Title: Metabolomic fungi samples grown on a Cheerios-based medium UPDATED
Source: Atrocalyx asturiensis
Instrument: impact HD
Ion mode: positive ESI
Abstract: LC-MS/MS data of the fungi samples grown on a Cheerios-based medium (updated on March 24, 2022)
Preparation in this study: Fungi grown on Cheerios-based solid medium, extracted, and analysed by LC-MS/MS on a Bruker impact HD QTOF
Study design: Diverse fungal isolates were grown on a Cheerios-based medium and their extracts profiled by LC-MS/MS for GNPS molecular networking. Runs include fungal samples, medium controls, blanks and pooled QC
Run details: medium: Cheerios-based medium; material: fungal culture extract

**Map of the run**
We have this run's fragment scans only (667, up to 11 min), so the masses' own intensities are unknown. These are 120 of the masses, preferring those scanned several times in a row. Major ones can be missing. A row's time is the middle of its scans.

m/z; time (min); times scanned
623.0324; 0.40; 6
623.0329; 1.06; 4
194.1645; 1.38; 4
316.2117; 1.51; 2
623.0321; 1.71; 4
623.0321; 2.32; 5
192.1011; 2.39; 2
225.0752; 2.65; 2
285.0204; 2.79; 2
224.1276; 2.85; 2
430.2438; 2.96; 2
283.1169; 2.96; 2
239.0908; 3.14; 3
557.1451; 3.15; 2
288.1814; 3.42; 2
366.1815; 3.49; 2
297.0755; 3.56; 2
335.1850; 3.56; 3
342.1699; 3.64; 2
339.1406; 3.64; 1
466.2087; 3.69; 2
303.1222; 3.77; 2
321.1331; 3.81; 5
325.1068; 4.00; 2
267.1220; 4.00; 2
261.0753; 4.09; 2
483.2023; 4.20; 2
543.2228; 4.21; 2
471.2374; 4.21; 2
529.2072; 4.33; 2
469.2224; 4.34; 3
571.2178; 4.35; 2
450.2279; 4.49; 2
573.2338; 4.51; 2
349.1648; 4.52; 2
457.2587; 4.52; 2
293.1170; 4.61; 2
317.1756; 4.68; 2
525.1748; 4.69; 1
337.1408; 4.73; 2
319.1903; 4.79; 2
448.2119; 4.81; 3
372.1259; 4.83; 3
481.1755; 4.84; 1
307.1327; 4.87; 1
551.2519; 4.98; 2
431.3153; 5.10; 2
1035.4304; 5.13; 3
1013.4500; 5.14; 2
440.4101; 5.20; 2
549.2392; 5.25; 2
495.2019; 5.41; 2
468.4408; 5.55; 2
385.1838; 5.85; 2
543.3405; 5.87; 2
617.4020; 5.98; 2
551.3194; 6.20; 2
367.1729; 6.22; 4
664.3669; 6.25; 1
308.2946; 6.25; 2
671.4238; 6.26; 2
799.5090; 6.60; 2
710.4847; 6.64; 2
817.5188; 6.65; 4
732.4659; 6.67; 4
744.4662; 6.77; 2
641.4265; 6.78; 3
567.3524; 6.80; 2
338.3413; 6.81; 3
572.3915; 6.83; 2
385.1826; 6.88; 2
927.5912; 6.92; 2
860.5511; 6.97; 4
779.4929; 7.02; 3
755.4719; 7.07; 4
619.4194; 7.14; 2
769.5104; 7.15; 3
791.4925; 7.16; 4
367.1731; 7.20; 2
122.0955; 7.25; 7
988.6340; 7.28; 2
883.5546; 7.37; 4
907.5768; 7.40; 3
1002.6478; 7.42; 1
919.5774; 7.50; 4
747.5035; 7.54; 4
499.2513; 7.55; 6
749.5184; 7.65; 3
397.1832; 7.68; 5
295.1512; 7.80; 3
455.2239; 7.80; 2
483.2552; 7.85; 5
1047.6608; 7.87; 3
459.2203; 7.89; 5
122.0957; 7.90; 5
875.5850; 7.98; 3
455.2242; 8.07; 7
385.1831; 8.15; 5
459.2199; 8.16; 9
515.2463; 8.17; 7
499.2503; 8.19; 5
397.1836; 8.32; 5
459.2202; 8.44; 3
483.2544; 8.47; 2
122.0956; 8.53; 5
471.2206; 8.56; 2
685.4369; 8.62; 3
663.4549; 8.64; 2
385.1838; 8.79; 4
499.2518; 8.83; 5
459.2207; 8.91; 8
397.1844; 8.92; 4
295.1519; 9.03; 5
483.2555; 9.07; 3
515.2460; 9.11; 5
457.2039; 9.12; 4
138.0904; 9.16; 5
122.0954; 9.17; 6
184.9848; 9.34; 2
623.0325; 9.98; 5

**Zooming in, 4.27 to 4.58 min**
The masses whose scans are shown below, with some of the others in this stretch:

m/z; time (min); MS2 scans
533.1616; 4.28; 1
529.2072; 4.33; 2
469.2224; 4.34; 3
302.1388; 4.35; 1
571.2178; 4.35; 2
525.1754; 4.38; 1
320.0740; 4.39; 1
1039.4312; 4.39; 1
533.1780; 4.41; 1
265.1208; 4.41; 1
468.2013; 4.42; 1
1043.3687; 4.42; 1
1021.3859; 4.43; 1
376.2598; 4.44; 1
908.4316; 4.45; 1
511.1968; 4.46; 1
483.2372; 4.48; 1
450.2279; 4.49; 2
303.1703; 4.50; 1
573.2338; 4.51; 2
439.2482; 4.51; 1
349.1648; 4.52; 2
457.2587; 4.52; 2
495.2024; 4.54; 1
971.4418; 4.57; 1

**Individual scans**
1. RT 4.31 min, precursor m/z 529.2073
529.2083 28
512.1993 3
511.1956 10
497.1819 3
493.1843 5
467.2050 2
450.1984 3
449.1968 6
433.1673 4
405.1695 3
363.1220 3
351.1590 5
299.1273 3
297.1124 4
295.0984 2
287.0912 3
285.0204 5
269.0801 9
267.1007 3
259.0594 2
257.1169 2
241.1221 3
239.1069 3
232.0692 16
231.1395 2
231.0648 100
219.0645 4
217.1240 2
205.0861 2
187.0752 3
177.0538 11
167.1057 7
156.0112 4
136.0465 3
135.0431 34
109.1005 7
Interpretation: C28H33O10+; most likely C28H32O10 as [M+H]+. No structure assigned. (p = 0.97).
Peak assignments: 109.1005 C8H13+ | 135.0431 C8H7O2+ | 167.1057 C10H15O2+ | 177.0538 C10H9O3+ | 219.0645 C12H11O4+ | 231.0648 C13H11O4+ | 269.0801 C16H13O4+ | 285.0204 C11H9O9+ | 297.1124 C18H17O4+ | 351.1590 C22H23O4+ | 493.1843 C28H29O8+ (2 H2O lost) | 511.1956 C28H31O9+ (H2O lost) | 529.2083 C28H33O10+ precursor

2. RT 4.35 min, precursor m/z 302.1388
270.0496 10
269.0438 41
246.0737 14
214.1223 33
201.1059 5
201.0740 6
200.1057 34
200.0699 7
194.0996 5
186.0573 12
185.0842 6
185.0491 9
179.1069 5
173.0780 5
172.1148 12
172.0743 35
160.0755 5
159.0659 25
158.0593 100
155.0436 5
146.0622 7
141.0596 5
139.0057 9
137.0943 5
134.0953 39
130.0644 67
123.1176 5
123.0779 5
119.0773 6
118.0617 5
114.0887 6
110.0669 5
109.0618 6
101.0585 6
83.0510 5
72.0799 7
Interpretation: C17H20NO4+; most likely C17H19NO4 as [M+H]+. No structure assigned. (p = 0.84).
Peak assignments: 72.0799 C4H10N+ | 101.0585 C5H9O2+ | 130.0644 C9H8N+ | 134.0953 C9H12N+ | 137.0943 C9H13O+ | 158.0593 C10H8NO+ | 159.0659 C10H9NO+• | 160.0755 C10H10NO+ | 172.0743 C11H10NO+ | 179.1069 C11H15O2+ | 200.0699 C12H10NO2+ | 200.1057 C13H14NO+ | 214.1223 C14H16NO+ (C3H4O3 lost) | 246.0737 C13H12NO4+ (C4H8 lost)

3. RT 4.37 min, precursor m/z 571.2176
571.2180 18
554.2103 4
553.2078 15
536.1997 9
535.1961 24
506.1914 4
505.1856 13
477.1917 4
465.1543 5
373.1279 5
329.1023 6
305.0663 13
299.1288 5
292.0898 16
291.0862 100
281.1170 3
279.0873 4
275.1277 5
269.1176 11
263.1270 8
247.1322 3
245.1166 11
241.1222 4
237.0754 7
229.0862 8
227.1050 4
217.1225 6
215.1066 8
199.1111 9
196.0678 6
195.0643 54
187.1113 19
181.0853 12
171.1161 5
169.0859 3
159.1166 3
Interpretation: Candidate ion formulas, none certain: C31H31N4O7+ 0.10.

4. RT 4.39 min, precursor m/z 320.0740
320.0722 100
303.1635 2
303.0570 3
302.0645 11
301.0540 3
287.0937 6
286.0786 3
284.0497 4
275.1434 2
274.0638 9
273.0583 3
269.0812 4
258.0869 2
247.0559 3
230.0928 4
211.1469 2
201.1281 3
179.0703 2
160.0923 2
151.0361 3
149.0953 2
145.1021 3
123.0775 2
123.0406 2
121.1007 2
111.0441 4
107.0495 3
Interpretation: C19H14NO2S+; most likely C19H13NO2S as [M+H]+. No structure assigned.

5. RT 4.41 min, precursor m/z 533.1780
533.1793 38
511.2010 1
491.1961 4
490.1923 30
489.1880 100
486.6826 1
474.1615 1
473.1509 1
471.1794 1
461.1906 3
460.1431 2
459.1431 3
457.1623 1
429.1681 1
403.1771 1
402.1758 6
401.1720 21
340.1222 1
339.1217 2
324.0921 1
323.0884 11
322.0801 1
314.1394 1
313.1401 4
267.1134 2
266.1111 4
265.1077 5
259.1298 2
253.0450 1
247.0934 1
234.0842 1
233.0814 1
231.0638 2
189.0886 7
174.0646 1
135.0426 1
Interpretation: C28H30NaO9+; most likely C28H30O9 as [M+Na]+. No structure assigned. Another ion of the same compound would help confirm this. (p = 0.89).
Peak assignments: 489.1880 C27H30NaO7+ (CO2 lost) | 533.1793 C28H30NaO9+ precursor

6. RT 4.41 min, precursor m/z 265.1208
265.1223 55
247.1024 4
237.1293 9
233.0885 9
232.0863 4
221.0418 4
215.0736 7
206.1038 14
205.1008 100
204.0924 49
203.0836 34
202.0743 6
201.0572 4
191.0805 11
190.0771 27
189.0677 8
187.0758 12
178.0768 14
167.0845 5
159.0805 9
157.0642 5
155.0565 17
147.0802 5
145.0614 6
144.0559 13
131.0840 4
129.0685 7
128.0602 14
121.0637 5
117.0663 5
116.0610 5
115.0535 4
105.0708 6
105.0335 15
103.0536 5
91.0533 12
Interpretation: Candidate ion formulas, none certain: C18H17O2+ 0.38. Fragments with one fitting formula: 91.0533 C7H7+.

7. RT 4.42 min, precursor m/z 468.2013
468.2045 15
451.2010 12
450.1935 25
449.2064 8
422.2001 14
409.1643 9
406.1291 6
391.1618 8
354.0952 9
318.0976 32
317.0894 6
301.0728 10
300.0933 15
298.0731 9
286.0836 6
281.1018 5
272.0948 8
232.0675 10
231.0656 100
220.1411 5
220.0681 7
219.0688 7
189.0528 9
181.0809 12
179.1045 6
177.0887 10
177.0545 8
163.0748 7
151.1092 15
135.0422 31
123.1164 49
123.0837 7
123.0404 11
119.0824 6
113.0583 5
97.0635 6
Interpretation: Tentative composition C26H30NO7+. (p = 0.79).
Peak assignments: 97.0635 C6H9O+ | 113.0583 C6H9O2+ | 123.1164 C9H15+ | 135.0422 C8H7O2+ | 163.0748 C10H11O2+ | 177.0545 C10H9O3+ | 177.0887 C11H13O2+ | 179.1045 C11H15O2+ | 189.0528 C11H9O3+ | 231.0656 C16H9NO+• | 281.1018 C14H17O6+ | 318.0976 C16H16NO6+ | 354.0952 C19H16NO6+ | 406.1291 C23H20NO6+ | 409.1643 C24H25O6+ (C2H5NO lost)

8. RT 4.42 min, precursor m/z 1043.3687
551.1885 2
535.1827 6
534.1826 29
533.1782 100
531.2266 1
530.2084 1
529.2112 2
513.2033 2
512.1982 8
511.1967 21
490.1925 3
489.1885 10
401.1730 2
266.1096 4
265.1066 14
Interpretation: Comes out with scan 5, and the two masses fit one molecule, C28H30O9, as [M+Na]+ there and [2M+Na]+ here. The ion is then C56H60NaO18+.

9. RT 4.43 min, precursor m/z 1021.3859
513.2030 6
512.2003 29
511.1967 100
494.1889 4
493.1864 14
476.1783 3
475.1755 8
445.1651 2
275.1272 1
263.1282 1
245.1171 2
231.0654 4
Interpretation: Comes out with scan 5, and the two masses fit one molecule, C28H30O9, as [M+Na]+ there and [2M+H]+ here. That would make the ion C56H61O18+.
Peak assignments: 493.1864 C21H33O13+

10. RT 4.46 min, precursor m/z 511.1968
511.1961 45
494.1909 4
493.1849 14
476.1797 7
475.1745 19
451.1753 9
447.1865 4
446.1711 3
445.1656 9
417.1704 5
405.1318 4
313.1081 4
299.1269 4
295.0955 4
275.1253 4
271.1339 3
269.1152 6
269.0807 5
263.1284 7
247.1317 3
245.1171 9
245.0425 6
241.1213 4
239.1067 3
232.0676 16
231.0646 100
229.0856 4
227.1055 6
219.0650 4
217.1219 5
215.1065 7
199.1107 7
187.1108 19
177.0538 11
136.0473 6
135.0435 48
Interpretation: Elutes with scan 5, and together they fit one molecule, C28H30O9, as [M+Na]+ there and [M+H]+ here. Tentatively Terreulactone A, COc1ccc(-c2cc3c(c(=O)o2)CC2(O)C(C)(CCC45OC(=O)C(OC)(C(=O)C24C)C5(C)C)O3)cc1 or a related isomer (C28H30O9, [M+H]+). (p = 0.50).
Structure candidates for C28H30O9 [M+H]+, most likely first: Terreulactone A, COc1ccc(-c2cc3c(c(=O)o2)CC2(O)C(C)(CCC45OC(=O)C(OC)(C(=O)C24C)C5(C)C)O3)cc1, p=0.35 | Millmerranone E, COc1ccc(-c2cc3c(c(=O)o2)CC2(O)C(C)(CCC4(O)C(C)(C)C5=C(OCO5)C(=O)C24C)O3)cc1, p=0.23 | other, p=0.42
Peak assignments: 135.0435 C8H7O2+ | 177.0538 C10H9O3+ | 187.1108 C13H15O+ | 199.1107 C14H15O+ | 215.1065 C14H15O2+ | 217.1219 C14H17O2+ | 219.0650 C12H11O4+ | 227.1055 C15H15O2+ | 231.0646 C13H11O4+ | 241.1213 C16H17O2+ | 245.0425 C13H9O5+ | 245.1171 C15H17O3+ | 269.0807 C16H13O4+ | 269.1152 C17H17O3+ | 275.1253 C16H19O4+ | 405.1318 C24H21O6+ | 451.1753 C26H27O7+ (C2H4O2 lost) | 475.1745 C28H27O7+ (2 H2O lost) | 493.1849 C28H29O8+ (H2O lost) | 511.1961 C28H31O9+ precursor

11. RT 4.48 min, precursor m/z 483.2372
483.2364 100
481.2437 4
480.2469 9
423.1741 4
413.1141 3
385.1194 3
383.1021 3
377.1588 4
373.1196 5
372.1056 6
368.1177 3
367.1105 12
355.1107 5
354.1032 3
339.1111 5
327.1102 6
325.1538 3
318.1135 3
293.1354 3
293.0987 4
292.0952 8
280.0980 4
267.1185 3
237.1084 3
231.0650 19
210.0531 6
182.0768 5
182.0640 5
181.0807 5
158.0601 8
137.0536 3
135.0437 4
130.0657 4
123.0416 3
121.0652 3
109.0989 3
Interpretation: Fragments with one fitting formula: 121.0652 C8H9O+.

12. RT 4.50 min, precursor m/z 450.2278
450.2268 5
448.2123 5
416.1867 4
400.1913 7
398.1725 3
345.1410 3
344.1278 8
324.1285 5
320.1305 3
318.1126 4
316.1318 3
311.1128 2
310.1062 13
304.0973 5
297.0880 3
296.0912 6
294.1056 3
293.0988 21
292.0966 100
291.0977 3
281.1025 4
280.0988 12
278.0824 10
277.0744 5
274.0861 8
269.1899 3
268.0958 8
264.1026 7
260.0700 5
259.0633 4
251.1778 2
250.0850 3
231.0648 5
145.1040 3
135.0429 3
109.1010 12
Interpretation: The ion is C27H32NO5+. (p = 0.99). Class: Quinolines and derivatives.
Structure candidates, most likely first: COc1ccc(C2(O)c3c(ccc(C=CC(C)(O)CCC=C(C)C)c3O)NC(=O)C2OC)cc1 as [M+H-H2O]+, p=0.22 | Penigequinolone A, COc1ccc(C2(O)c3c(ccc(C=CC4(C)CCC(C)(C)CO4)c3O)NC(=O)C2OC)cc1 as [M+H-H2O]+, p=0.06 | Pesimquinolone D, C=C(C)C1CCC(C)=CC1c1ccc2c(c1O)C(O)(c1ccc(OC)cc1)C(OC)C(=O)N2 as [M+H]+, p=0.05 | Yaequinolone J1, COc1ccc(C2(O)c3c(ccc4c3OC(C)(CCC=C(C)C)C=C4)NC(=O)C2OC)cc1 as [M+H]+, p=0.05 | other, p=0.62
Peak assignments: 109.1010 C8H13+ | 231.0648 C13H11O4+ | 260.0700 C17H10NO2+ | 268.0958 C16H14NO3+ | 274.0861 C18H12NO2+ | 292.0966 C18H14NO3+ | 296.0912 C17H14NO4+ | 310.1062 C18H16NO4+ | 450.2268 C27H32NO5+ precursor

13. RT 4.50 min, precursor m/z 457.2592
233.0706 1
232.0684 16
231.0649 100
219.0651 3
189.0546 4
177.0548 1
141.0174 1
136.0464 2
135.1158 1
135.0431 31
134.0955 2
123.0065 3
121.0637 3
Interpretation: Tentatively COc1ccc(-c2cc(O)c(CC=C(C)CCC=C(C)CCC(O)C(C)(C)O)c(=O)o2)cc1 (C27H36O6, [M+H]+). (p = 0.61).
Structure candidates for C27H36O6 [M+H]+, most likely first: COc1ccc(-c2cc(O)c(CC=C(C)CCC=C(C)CCC(O)C(C)(C)O)c(=O)o2)cc1, p=0.61 | other, p=0.39
Peak assignments: 135.0431 C8H7O2+ | 189.0546 C11H9O3+ | 231.0649 C13H11O4+

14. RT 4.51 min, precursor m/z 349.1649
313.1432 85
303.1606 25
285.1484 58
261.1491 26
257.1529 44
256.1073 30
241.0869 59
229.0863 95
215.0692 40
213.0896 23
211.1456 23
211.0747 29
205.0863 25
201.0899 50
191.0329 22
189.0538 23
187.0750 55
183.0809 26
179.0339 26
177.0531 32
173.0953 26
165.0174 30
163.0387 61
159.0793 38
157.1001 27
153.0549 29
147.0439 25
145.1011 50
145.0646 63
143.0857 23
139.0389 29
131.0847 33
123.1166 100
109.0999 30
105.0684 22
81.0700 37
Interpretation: C19H25O6+; most likely C19H24O6 as [M+H]+. No structure assigned. (p = 0.95).
Peak assignments: 81.0700 C6H9+ | 105.0684 C8H9+ | 109.0999 C8H13+ | 123.1166 C9H15+ | 131.0847 C10H11+ | 139.0389 C7H7O3+ | 143.0857 C11H11+ | 145.0646 C10H9O+ | 145.1011 C11H13+ | 147.0439 C9H7O2+ | 153.0549 C8H9O3+ | 157.1001 C12H13+ | 159.0793 C11H11O+ | 163.0387 C9H7O3+ | 165.0174 C8H5O4+ | 173.0953 C12H13O+ | 177.0531 C10H9O3+ | 179.0339 C9H7O4+ | 187.0750 C12H11O2+ | 189.0538 C11H9O3+ | 191.0329 C10H7O4+ | 201.0899 C13H13O2+ | 211.1456 C16H19+ | 213.0896 C14H13O2+ | 215.0692 C13H11O3+ | 256.1073 C16H16O3+• | 257.1529 C17H21O2+ (C2H4O4 lost) | 285.1484 C18H21O3+ (CH2O2 + H2O lost) | 313.1432 C19H21O4+ (2 H2O lost)

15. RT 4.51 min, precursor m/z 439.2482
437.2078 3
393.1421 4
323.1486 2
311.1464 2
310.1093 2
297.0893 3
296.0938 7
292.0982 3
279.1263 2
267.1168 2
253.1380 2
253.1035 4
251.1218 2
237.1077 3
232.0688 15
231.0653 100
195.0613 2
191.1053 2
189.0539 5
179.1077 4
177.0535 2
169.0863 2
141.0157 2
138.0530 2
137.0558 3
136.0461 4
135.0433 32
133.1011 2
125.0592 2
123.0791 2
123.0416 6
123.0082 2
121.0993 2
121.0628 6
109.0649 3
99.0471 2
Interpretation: The ion is C27H35O5+. Another ion of the same compound would help confirm this. (p = 0.92).
Peak assignments: 135.0433 C8H7O2+ | 189.0539 C11H9O3+ | 231.0653 C13H11O4+

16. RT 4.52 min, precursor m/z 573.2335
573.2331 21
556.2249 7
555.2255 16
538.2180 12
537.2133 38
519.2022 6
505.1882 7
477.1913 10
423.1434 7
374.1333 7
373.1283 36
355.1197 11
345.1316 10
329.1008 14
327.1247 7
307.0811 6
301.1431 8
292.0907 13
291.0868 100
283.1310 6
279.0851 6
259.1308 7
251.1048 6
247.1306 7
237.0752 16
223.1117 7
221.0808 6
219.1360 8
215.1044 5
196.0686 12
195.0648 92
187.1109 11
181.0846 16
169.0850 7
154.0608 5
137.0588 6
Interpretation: C30H37O11+; most likely C30H36O11 as [M+H]+. No structure assigned. (p = 0.97).
Structure candidates for C30H36O11 [M+H]+, most likely first: Millmerranone B, COC1=C(O)C(=O)C2(C)C3(O)Cc4c(cc(-c5cc(OC)c(OC)c(OC)c5)oc4=O)OC3(C)CCC2(O)C1(C)C, p=0.28 | other, p=0.72
Peak assignments: 137.0588 C8H9O2+ | 169.0850 C9H13O3+ | 181.0846 C10H13O3+ | 187.1109 C13H15O+ | 195.0648 C10H11O4+ | 215.1044 C14H15O2+ | 219.1360 C14H19O2+ | 221.0808 C12H13O4+ | 223.1117 C16H15O+ | 237.0752 C12H13O5+ | 247.1306 C15H19O3+ | 251.1048 C17H15O2+ | 259.1308 C16H19O3+ | 279.0851 C14H15O6+ | 283.1310 C18H19O3+ | 301.1431 C18H21O4+ | 307.0811 C15H15O7+ | 327.1247 C12H23O10+ | 329.1008 C18H17O6+ | 345.1316 C19H21O6+ | 355.1197 C13H23O11+ | 373.1283 C20H21O7+ | 423.1434 C24H23O7+ | 477.1913 C28H29O7+ | 573.2331 C30H37O11+ precursor

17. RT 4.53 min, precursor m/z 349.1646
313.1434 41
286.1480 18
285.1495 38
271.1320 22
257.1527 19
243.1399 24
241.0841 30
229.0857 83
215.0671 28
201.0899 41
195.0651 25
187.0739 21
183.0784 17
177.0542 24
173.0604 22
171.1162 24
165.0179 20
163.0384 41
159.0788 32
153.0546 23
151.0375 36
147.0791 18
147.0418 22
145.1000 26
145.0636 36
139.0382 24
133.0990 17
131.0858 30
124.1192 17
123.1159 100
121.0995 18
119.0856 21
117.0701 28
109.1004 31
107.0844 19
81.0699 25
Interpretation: C19H25O6+; most likely C19H24O6 as [M+H]+. No structure assigned. (p = 0.92).
Peak assignments: 81.0699 C6H9+ | 107.0844 C8H11+ | 109.1004 C8H13+ | 117.0701 C9H9+ | 119.0856 C9H11+ | 121.0995 C9H13+ | 123.1159 C9H15+ | 131.0858 C10H11+ | 139.0382 C7H7O3+ | 145.0636 C10H9O+ | 145.1000 C11H13+ | 147.0791 C10H11O+ | 151.0375 C8H7O3+ | 153.0546 C8H9O3+ | 159.0788 C11H11O+ | 163.0384 C9H7O3+ | 165.0179 C8H5O4+ | 171.1162 C13H15+ | 177.0542 C10H9O3+ | 183.0784 C13H11O+ | 187.0739 C12H11O2+ | 195.0651 C10H11O4+ | 201.0899 C13H13O2+ | 229.0857 C14H13O3+ | 257.1527 C17H21O2+ (C2H4O4 lost) | 271.1320 C17H19O3+ (C2H6O3 lost) | 313.1434 C19H21O4+ (2 H2O lost)

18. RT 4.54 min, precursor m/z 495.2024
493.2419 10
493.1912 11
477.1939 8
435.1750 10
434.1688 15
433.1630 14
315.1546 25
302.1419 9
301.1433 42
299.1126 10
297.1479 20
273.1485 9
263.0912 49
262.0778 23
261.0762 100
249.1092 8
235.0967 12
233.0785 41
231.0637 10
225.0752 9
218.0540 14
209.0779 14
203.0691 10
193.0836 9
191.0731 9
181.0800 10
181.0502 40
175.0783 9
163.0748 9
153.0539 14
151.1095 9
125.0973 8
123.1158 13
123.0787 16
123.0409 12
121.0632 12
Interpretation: Candidate ion formulas, none certain: C29H27N4O4+ 0.14. Fragments with one fitting formula: 123.1158 C9H15+.

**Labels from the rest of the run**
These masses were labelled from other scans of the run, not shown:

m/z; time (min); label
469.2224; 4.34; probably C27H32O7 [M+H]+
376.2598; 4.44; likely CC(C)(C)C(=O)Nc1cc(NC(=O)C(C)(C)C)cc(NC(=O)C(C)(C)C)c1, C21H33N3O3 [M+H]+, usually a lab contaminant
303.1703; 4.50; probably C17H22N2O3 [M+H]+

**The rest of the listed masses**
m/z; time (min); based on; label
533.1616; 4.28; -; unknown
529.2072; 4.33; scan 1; probably C28H32O10 [M+H]+
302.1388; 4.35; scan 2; probably C17H19NO4 [M+H]+
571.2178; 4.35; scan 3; unknown
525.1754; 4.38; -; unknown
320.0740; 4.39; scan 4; probably C19H13NO2S [M+H]+
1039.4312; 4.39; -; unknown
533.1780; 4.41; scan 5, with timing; probably [M+Na]+ of the molecule that gives 511.1968 (tentatively Terreulactone A or an isomer)
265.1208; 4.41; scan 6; unknown
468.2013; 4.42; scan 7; tentatively C26H30NO7+
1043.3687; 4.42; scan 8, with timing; probably [2M+Na]+ of the molecule that gives 511.1968 (tentatively Terreulactone A or an isomer)
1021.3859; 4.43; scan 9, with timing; probably [2M+H]+ of the molecule that gives 511.1968 (tentatively Terreulactone A or an isomer)
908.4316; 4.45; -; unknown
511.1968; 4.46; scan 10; tentatively Terreulactone A or an isomer, C28H30O9 [M+H]+
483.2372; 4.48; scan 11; unknown
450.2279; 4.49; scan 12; C27H32NO5+
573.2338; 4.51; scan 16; probably C30H36O11 [M+H]+
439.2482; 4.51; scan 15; probably C27H35O5+
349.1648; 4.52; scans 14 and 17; probably C19H24O6 [M+H]+
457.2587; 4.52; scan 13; tentatively COc1ccc(-c2cc(O)c(CC=C(C)CCC=C(C)CCC(O)C(C)(C)O)c(=O)o2)cc1, C27H36O6 [M+H]+
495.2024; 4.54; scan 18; unknown
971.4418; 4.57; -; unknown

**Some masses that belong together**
- At 4.46 min, 4 masses probably come from one molecule, tentatively Terreulactone A or an isomer (C28H30O9): 511.1968 [M+H]+, 533.1780 [M+Na]+, 1021.3859 [2M+H]+ and 1043.3687 [2M+Na]+.